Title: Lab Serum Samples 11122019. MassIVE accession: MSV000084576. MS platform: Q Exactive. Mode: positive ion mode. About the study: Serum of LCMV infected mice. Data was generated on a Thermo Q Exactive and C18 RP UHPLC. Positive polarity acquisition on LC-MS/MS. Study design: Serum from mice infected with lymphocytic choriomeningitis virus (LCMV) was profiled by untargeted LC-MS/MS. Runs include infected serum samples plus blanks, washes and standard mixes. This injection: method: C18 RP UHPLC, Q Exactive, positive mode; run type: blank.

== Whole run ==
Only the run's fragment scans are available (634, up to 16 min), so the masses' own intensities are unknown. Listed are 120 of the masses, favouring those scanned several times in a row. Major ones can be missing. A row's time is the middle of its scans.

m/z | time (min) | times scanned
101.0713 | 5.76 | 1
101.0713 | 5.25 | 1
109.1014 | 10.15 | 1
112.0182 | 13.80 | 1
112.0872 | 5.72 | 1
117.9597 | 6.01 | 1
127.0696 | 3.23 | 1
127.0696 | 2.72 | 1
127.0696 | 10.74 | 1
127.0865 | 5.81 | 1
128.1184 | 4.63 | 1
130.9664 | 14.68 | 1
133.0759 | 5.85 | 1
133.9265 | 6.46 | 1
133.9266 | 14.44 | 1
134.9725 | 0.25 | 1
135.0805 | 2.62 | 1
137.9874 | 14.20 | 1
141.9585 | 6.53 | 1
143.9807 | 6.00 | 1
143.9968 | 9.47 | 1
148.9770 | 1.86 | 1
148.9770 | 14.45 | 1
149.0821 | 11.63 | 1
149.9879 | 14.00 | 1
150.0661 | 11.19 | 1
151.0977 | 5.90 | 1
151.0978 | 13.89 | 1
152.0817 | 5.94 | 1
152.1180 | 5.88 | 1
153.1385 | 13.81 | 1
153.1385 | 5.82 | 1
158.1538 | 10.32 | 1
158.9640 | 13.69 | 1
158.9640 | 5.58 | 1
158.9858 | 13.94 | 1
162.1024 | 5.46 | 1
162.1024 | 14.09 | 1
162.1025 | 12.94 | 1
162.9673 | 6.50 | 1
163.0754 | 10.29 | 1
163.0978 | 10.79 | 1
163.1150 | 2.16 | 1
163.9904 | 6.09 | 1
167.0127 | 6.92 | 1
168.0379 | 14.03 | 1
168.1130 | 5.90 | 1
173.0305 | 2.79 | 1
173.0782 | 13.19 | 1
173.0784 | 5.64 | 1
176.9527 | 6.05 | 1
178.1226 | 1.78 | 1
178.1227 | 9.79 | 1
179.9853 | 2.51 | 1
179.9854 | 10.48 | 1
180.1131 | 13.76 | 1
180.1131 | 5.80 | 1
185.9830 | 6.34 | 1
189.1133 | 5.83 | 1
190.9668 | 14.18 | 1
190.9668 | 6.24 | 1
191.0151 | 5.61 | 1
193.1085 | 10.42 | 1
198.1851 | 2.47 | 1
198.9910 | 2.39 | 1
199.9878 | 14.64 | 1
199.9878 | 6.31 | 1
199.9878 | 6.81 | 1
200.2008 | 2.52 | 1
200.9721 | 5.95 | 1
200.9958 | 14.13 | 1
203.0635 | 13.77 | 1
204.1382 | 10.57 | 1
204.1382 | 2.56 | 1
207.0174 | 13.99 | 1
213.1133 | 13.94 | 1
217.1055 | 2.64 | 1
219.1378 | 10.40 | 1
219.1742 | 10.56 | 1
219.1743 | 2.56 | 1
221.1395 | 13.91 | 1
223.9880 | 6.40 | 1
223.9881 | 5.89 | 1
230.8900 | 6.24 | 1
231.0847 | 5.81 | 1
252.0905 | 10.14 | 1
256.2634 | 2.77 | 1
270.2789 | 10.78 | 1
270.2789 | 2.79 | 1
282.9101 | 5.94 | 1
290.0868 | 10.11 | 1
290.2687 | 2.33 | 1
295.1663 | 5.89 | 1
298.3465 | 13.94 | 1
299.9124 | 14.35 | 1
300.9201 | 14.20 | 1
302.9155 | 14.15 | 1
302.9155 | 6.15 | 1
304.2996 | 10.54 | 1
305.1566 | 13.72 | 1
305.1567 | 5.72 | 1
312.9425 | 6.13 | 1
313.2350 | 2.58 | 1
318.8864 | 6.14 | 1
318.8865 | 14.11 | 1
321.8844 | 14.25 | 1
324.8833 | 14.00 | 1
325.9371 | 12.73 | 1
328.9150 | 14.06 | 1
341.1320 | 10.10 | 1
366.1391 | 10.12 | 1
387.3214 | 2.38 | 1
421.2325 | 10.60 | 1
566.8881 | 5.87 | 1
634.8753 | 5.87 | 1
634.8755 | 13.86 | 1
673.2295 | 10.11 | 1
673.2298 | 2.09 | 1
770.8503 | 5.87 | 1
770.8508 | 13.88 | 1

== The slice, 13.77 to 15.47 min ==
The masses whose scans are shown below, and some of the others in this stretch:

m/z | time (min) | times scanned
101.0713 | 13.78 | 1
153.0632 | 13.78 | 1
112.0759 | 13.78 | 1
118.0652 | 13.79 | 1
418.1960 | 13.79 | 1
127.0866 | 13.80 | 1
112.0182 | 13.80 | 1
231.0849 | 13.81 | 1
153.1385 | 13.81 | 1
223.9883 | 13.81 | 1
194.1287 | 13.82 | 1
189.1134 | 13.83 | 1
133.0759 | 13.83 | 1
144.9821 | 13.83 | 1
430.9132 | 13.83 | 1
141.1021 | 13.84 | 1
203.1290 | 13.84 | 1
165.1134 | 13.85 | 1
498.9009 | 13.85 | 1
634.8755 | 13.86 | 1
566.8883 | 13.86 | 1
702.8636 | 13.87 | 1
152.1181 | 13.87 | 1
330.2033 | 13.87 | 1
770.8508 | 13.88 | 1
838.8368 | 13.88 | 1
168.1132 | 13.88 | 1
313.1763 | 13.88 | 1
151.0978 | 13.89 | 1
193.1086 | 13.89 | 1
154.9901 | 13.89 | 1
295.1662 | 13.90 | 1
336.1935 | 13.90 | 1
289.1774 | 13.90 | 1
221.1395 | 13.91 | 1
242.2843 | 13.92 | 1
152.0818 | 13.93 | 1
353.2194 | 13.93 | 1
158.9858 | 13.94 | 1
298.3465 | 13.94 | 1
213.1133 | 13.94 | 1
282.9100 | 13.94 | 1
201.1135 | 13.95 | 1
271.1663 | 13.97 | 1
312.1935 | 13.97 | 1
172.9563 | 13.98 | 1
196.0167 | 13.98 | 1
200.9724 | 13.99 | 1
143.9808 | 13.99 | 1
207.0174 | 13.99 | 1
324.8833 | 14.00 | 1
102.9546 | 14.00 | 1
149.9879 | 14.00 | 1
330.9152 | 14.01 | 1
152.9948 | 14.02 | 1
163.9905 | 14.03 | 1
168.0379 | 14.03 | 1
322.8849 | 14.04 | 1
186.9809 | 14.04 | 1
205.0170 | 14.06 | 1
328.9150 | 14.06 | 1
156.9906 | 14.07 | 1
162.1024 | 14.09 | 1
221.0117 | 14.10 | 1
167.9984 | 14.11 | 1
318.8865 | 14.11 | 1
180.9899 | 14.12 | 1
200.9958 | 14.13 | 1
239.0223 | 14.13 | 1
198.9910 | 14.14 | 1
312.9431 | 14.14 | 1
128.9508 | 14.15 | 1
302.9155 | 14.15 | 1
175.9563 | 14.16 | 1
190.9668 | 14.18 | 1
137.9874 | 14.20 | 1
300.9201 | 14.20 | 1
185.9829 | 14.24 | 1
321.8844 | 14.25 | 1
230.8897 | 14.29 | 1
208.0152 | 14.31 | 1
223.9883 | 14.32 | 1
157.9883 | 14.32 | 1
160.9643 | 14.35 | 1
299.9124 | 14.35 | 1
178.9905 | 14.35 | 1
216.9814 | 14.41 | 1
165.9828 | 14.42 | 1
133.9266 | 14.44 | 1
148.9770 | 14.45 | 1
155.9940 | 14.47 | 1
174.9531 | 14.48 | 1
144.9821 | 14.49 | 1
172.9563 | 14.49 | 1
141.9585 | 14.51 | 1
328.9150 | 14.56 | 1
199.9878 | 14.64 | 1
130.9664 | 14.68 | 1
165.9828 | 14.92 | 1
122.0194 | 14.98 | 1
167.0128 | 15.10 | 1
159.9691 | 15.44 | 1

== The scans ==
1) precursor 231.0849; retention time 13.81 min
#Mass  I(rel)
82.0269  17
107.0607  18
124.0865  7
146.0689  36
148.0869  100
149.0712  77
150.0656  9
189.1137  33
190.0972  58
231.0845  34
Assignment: Fragments with one fitting formula: 148.0869 C8H10N3+, 107.0607 C6H7N2+.

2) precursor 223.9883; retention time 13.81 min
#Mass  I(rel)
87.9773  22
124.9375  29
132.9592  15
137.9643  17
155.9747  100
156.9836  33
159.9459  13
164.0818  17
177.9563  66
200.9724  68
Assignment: Reads as inorganic or metal-containing ion. Confidence 0.80.

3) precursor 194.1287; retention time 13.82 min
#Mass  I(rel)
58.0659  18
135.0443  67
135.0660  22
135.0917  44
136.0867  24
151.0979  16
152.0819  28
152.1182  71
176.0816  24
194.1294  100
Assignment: Tentative composition C10H16N3O+. Confidence 0.52.
Peak formulas, by exact mass: 58.0659 C3H8N+ (C7H8N2O lost); 135.0917 C8H11N2+ (C2H5NO lost); 136.0867 C7H10N3+ (C3H6O lost); 152.0819 C7H10N3O+ (C3H6 lost); 152.1182 C8H14N3+ (C2H2O lost); 194.1294 C10H16N3O+ precursor

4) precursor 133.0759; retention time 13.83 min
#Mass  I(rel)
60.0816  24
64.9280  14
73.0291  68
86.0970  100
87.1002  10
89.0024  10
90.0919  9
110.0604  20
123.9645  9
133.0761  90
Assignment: Tentative composition C8H9N2+. Another ion of the same compound would help confirm this. Much of the strong signal is not assigned to this ion.

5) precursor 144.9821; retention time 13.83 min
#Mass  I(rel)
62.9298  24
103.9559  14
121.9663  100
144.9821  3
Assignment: Reads as inorganic or metal-containing ion. Confidence 0.80.

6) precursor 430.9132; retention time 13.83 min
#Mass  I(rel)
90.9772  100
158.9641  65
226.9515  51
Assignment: Reads as salt cluster ion. Confidence 0.84.

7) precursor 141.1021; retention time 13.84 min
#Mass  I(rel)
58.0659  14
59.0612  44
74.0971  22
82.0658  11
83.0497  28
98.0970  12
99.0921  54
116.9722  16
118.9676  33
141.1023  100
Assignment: Ion C7H13N2O+, likely [M+H]+ of C7H12N2O; structure open. Confidence 0.88.
Peak formulas, by exact mass: 58.0659 C3H8N+ (C4H5NO lost); 59.0612 C2H7N2+ (C5H6O lost); 74.0971 C4H12N+ (C3HNO lost); 82.0658 C5H8N+ (C2H5NO lost); 83.0497 C5H7O+ (C2H6N2 lost); 98.0970 C6H12N+ (HNCO lost); 99.0921 C5H11N2+ (C2H2O lost); 141.1023 C7H13N2O+ precursor

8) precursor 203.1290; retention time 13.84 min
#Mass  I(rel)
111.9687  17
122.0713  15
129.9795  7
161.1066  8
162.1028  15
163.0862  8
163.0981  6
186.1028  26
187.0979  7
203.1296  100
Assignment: Tentative composition C11H15N4+. A better scan would help confirm this. Confidence 0.71.
Peak formulas, by exact mass: 122.0713 C6H8N3+ (C5H7N lost); 162.1028 C9H12N3+ (C2H3N lost); 163.0981 C8H11N4+ (C3H4 lost); 186.1028 C11H12N3+ (NH3 lost); 187.0979 C10H11N4+ (CH4 lost); 203.1296 C11H15N4+ precursor

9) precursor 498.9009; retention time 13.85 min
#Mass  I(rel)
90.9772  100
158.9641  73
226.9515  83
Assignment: Reads as salt cluster ion. Confidence 0.96.

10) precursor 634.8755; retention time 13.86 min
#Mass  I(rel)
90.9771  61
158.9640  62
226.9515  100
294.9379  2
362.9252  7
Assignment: Reads as salt cluster ion. Confidence 0.80.

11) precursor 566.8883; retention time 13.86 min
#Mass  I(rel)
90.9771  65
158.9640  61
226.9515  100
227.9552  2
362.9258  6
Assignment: Reads as salt cluster ion. Confidence 0.80.

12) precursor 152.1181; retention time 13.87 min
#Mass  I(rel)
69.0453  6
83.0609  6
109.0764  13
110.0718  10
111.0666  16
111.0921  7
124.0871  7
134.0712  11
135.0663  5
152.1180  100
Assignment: Tentative composition C8H14N3+. Confidence 0.88.
Peak formulas, by exact mass: 69.0453 C3H5N2+ (C5H9N lost); 83.0609 C4H7N2+ (C4H7N lost); 109.0764 C6H9N2+ (C2H5N lost); 110.0718 C5H8N3+ (C3H6 lost); 111.0921 C6H11N2+ (C2H3N lost); 124.0871 C6H10N3+ (C2H4 lost); 152.1180 C8H14N3+ precursor

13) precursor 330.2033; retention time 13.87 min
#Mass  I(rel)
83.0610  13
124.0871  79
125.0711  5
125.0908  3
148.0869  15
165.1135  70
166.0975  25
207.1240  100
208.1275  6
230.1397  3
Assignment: Fragments with one fitting formula: 166.0975 C8H12N3O+, 125.0711 C6H9N2O+, 124.0871 C6H10N3+, 83.0610 C4H7N2+.

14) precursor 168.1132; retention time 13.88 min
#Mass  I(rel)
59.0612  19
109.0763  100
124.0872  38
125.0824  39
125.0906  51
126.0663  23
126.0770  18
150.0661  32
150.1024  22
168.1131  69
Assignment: Ion C8H14N3O+, likely [M+H]+ of C8H13N3O; structure open. Confidence 0.84.
Peak formulas, by exact mass: 59.0612 C2H7N2+ (C6H7NO lost); 109.0763 C6H9N2+ (C2H5NO lost); 124.0872 C6H10N3+ (C2H4O lost); 126.0663 C5H8N3O+ (C3H6 lost); 150.1024 C8H12N3+ (H2O lost); 168.1131 C8H14N3O+ precursor

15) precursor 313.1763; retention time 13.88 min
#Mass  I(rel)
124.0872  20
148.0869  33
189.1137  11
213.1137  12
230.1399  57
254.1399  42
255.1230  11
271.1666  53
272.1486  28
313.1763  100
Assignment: Tentative formulas, best first: C15H25N2O5+ 0.79. If right, neutral C15H24N2O5, [M+H]+. Assuming C15H25N2O5+: peaks explained: 271.1666 C13H23N2O4+, 255.1230 C13H19O5+, 254.1399 C13H20NO4+, 230.1399 C11H20NO4+, 213.1137 C11H17O4+, 189.1137 C9H17O4+. Precursor loses C2H2O to 271.1666.

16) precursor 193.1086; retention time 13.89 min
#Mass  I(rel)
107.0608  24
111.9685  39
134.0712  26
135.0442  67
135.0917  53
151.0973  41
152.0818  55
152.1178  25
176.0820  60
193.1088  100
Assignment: Ion formula C9H13N4O+; adduct and structure open. Another ion of the same compound would help confirm this. Confidence 0.96.
Peak formulas, by exact mass: 107.0608 C6H7N2+ (C3H6N2O lost); 134.0712 C7H8N3+ (C2H5NO lost); 135.0917 C8H11N2+ (CH2N2O lost); 152.0818 C7H10N3O+ (C2H3N lost); 176.0820 C9H10N3O+ (NH3 lost); 193.1088 C9H13N4O+ precursor

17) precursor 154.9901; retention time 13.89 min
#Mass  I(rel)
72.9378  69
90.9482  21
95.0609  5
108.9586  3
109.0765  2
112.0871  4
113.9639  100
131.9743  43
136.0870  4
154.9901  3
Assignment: Reads as inorganic or metal-containing ion. Confidence 0.80.

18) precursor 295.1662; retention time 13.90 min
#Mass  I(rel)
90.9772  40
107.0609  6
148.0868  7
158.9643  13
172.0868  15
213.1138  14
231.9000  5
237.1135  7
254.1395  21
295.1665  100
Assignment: Ion formula C16H19N6+; adduct and structure open.

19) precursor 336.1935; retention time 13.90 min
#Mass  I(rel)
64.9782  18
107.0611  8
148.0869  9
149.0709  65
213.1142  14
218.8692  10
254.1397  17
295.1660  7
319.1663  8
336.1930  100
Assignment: Tentative composition C17H26N3O4+. Confidence 0.69.
Peak formulas, by exact mass: 107.0611 C6H7N2+; 148.0869 C8H10N3+ (C9H16O4 lost); 149.0709 C8H9N2O+ (C9H17NO3 lost); 254.1397 C13H20NO4+ (C4H6N2 lost); 295.1660 C15H23N2O4+ (C2H3N lost); 319.1663 C17H23N2O4+ (NH3 lost); 336.1930 C17H26N3O4+ precursor

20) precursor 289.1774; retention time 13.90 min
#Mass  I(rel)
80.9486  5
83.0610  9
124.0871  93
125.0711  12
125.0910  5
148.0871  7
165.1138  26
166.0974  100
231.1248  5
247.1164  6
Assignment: Ion C14H21N6O+, likely [M+H]+ of C14H20N6O; structure open. A better scan would help confirm this. Confidence 0.80.
Peak formulas, by exact mass: 83.0610 C4H7N2+; 124.0871 C6H10N3+ (C8H11N3O lost); 125.0711 C6H9N2O+ (C8H12N4 lost); 148.0871 C8H10N3+ (C6H11N3O lost); 165.1138 C8H13N4+ (C6H8N2O lost); 166.0974 C8H12N3O+ (C6H9N3 lost); 231.1248 C12H15N4O+ (C2H6N2 lost)

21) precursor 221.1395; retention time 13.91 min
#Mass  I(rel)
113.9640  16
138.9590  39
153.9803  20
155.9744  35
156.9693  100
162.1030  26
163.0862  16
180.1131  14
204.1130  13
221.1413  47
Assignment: Reads as inorganic or metal-containing ion. Confidence 0.80.

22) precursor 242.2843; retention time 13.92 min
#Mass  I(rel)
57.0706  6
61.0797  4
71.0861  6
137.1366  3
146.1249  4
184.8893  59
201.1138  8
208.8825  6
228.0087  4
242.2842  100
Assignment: Ion formula C16H36N+; adduct and structure open. A better scan would help confirm this.

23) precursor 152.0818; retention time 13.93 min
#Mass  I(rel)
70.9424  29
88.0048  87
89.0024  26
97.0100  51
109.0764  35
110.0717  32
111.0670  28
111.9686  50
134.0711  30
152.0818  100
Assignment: Tentative composition C7H10N3O+.

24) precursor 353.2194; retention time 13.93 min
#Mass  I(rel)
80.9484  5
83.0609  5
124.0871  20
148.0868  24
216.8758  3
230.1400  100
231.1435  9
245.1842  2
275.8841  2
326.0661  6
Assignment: Fragments with one fitting formula: 124.0871 C6H10N3+, 83.0609 C4H7N2+.

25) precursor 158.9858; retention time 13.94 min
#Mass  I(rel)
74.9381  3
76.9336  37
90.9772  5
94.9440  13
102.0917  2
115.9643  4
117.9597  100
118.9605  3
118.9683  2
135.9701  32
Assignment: Reads as inorganic or metal-containing ion. Confidence 0.80.

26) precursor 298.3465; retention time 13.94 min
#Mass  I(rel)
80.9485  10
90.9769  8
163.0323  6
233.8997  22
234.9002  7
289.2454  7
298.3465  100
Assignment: Tentative composition C20H44N+.

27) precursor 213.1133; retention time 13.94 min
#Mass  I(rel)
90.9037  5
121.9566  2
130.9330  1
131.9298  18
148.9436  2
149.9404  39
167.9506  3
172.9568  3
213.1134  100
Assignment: Reads as inorganic or metal-containing ion. Confidence 0.80.

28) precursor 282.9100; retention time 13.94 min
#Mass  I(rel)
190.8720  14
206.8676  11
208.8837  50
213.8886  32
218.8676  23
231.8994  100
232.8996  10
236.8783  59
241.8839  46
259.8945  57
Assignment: Reads as inorganic or metal-containing ion. Confidence 0.80.

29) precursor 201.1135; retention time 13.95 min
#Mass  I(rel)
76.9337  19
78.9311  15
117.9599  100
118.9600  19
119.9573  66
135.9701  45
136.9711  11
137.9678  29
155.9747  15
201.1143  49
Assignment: Reads as inorganic or metal-containing ion. Confidence 0.80.

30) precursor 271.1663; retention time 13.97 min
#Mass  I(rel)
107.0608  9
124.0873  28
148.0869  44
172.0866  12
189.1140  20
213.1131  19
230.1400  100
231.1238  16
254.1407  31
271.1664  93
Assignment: Tentative composition C14H19N6+. Confidence 0.58.
Peak formulas, by exact mass: 107.0608 C6H7N2+ (C8H12N4 lost); 124.0873 C6H10N3+ (C8H9N3 lost); 148.0869 C8H10N3+ (C6H9N3 lost); 172.0866 C10H10N3+ (C4H9N3 lost); 189.1140 C10H13N4+ (C4H6N2 lost); 230.1400 C12H16N5+ (C2H3N lost); 254.1407 C14H16N5+ (NH3 lost); 271.1664 C14H19N6+ precursor

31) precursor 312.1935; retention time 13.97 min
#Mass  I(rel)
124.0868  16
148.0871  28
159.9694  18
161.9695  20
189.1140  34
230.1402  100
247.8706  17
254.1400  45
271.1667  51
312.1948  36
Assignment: Tentative composition C16H22N7+. Another ion of the same compound would help confirm this. Confidence 0.80.
Peak formulas, by exact mass: 124.0868 C6H10N3+ (C10H12N4 lost); 148.0871 C8H10N3+ (C8H12N4 lost); 189.1140 C10H13N4+ (C6H9N3 lost); 230.1402 C12H16N5+ (C4H6N2 lost); 254.1400 C14H16N5+ (C2H6N2 lost); 271.1667 C14H19N6+ (C2H3N lost); 312.1948 C16H22N7+ precursor

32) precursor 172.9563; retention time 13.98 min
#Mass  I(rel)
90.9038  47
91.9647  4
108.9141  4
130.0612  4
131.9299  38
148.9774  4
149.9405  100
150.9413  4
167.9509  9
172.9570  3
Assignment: Reads as inorganic or metal-containing ion. Confidence 0.80.

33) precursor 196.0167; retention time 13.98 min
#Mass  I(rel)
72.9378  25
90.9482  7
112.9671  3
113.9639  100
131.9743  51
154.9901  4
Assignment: Reads as inorganic or metal-containing ion. Confidence 0.80.

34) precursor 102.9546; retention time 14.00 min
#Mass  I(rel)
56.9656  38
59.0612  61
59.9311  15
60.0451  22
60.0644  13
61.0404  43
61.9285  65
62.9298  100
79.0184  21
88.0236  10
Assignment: Reads as inorganic or metal-containing ion. Confidence 0.80.

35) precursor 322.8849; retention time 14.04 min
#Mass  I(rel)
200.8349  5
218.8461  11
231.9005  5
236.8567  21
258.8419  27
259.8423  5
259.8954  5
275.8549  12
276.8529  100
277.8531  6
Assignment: Reads as inorganic or metal-containing ion. Confidence 0.80.

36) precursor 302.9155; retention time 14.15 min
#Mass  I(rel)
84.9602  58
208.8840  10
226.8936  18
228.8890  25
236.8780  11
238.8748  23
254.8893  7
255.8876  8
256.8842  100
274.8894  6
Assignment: Reads as inorganic or metal-containing ion. Confidence 0.80.

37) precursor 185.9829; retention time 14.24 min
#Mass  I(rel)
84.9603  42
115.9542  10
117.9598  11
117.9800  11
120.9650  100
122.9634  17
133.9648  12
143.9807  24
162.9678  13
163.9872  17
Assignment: Reads as inorganic or metal-containing ion. Confidence 0.80.

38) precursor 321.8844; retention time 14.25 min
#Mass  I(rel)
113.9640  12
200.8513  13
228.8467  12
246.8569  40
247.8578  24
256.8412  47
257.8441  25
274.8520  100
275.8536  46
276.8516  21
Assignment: Reads as inorganic or metal-containing ion. Confidence 0.80.

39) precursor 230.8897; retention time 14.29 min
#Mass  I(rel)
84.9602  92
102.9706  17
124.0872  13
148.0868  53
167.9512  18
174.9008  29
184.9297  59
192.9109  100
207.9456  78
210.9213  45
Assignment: Reads as inorganic or metal-containing ion. Confidence 0.80.

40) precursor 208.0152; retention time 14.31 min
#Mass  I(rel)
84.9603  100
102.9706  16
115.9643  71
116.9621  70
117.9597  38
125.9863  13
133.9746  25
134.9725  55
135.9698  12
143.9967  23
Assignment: Reads as inorganic or metal-containing ion. Confidence 0.80.

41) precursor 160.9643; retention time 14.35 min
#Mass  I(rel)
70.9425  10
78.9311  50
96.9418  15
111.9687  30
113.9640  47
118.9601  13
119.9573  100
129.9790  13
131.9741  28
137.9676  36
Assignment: Reads as inorganic or metal-containing ion. Confidence 0.65.

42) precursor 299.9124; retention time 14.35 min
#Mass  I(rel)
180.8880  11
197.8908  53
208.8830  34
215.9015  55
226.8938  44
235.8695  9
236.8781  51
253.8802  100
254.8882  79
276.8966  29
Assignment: Reads as inorganic or metal-containing ion. Confidence 0.80.

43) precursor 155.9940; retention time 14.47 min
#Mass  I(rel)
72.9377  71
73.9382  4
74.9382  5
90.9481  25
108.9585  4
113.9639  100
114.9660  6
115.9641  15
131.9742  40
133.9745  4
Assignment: Reads as inorganic or metal-containing ion. Confidence 0.80.

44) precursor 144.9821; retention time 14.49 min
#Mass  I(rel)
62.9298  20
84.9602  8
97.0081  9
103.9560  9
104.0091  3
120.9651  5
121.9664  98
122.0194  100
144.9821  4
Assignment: Reads as inorganic or metal-containing ion. A better scan would help confirm this. Confidence 0.78.

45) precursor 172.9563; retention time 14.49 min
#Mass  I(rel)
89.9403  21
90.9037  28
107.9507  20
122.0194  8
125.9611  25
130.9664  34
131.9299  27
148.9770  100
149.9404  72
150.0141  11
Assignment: Reads as inorganic or metal-containing ion. Confidence 0.80.

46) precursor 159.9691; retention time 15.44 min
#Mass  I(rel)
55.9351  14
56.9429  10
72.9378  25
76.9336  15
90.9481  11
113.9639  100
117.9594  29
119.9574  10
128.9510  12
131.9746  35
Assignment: Reads as inorganic or metal-containing ion. Confidence 0.80.

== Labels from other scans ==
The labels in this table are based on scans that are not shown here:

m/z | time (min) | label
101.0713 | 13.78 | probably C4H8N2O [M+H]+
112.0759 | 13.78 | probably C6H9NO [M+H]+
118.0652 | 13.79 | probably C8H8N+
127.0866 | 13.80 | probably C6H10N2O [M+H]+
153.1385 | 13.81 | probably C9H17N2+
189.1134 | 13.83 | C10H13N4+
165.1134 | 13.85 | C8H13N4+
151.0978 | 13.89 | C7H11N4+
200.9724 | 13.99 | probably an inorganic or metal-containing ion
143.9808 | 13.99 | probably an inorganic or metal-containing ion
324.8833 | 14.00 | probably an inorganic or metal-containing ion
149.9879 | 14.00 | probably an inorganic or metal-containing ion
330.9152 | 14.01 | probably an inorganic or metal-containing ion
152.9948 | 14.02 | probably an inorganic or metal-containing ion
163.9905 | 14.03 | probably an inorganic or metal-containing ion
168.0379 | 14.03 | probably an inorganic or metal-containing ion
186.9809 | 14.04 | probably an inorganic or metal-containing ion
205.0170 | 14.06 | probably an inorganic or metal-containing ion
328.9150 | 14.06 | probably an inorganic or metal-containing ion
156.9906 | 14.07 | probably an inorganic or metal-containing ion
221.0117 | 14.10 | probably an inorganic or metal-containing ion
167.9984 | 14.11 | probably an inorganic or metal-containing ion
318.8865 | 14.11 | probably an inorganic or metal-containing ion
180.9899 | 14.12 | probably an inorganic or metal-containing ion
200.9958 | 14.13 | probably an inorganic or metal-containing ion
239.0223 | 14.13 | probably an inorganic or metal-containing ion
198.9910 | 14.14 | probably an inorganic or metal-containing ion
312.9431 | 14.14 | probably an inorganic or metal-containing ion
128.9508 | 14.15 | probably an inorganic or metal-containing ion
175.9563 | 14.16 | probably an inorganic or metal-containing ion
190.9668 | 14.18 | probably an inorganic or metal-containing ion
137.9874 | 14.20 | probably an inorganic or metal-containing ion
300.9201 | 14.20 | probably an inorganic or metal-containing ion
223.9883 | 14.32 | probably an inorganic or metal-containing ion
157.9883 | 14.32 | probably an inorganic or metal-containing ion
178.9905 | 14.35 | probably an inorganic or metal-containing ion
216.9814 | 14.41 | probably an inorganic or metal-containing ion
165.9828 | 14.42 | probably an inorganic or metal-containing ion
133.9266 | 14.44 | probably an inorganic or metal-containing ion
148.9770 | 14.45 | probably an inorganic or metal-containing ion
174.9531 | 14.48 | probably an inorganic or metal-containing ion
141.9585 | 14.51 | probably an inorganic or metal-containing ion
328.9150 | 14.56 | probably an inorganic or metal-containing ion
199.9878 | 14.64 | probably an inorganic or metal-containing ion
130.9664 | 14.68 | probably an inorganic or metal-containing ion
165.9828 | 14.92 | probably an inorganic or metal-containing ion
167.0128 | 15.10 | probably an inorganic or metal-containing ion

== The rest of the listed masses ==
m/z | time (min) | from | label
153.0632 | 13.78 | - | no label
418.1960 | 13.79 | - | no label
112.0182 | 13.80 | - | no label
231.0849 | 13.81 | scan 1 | no label
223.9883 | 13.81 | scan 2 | probably an inorganic or metal-containing ion
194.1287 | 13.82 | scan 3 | tentatively C10H16N3O+
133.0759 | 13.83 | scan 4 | tentatively C8H9N2+ (the spectrum may be mixed)
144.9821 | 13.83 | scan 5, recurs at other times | probably an inorganic or metal-containing ion (perhaps background, or a peak's tail)
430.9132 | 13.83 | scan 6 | probably a salt cluster ion
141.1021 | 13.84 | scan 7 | probably C7H12N2O [M+H]+
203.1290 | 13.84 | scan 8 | tentatively C11H15N4+
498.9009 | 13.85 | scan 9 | probably a salt cluster ion
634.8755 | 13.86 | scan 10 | probably a salt cluster ion
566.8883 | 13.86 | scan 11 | probably a salt cluster ion
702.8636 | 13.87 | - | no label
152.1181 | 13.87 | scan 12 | tentatively C8H14N3+
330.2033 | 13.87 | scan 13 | no label
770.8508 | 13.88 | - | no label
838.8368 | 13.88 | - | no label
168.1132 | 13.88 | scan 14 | probably C8H13N3O [M+H]+
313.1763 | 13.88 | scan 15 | no label
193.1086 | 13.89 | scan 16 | probably C9H13N4O+
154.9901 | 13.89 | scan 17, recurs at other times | probably an inorganic or metal-containing ion (perhaps background, or a peak's tail)
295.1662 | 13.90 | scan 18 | probably C16H19N6+
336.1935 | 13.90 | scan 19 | tentatively C17H26N3O4+
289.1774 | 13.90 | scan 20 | probably C14H20N6O [M+H]+
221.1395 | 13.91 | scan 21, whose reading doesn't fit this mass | no label
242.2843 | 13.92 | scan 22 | probably C16H36N+
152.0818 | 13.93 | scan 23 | tentatively C7H10N3O+
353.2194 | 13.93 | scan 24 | no label
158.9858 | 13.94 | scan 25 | probably an inorganic or metal-containing ion
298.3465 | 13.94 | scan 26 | tentatively C20H44N+
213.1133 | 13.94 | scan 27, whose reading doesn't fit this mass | no label
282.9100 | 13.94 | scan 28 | probably an inorganic or metal-containing ion
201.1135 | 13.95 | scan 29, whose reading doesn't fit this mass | no label
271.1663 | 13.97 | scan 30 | tentatively C14H19N6+
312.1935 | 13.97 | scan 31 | tentatively C16H22N7+
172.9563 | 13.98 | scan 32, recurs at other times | probably an inorganic or metal-containing ion (perhaps background, or a peak's tail)
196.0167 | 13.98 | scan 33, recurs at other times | probably an inorganic or metal-containing ion (perhaps background, or a peak's tail)
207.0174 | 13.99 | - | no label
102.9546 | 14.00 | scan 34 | probably an inorganic or metal-containing ion
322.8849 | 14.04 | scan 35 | probably an inorganic or metal-containing ion
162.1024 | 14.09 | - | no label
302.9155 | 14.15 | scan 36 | probably an inorganic or metal-containing ion
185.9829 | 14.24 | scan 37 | probably an inorganic or metal-containing ion
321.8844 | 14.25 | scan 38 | probably an inorganic or metal-containing ion
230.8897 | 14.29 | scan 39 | probably an inorganic or metal-containing ion
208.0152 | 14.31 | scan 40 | probably an inorganic or metal-containing ion
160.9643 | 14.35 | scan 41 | probably an inorganic or metal-containing ion
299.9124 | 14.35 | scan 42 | probably an inorganic or metal-containing ion
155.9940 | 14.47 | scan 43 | probably an inorganic or metal-containing ion
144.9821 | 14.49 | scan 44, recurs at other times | probably an inorganic or metal-containing ion (perhaps background, or a peak's tail)
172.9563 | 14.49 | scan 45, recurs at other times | probably an inorganic or metal-containing ion (perhaps background, or a peak's tail)
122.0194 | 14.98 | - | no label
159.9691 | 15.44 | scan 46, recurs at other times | probably an inorganic or metal-containing ion (perhaps background, or a peak's tail)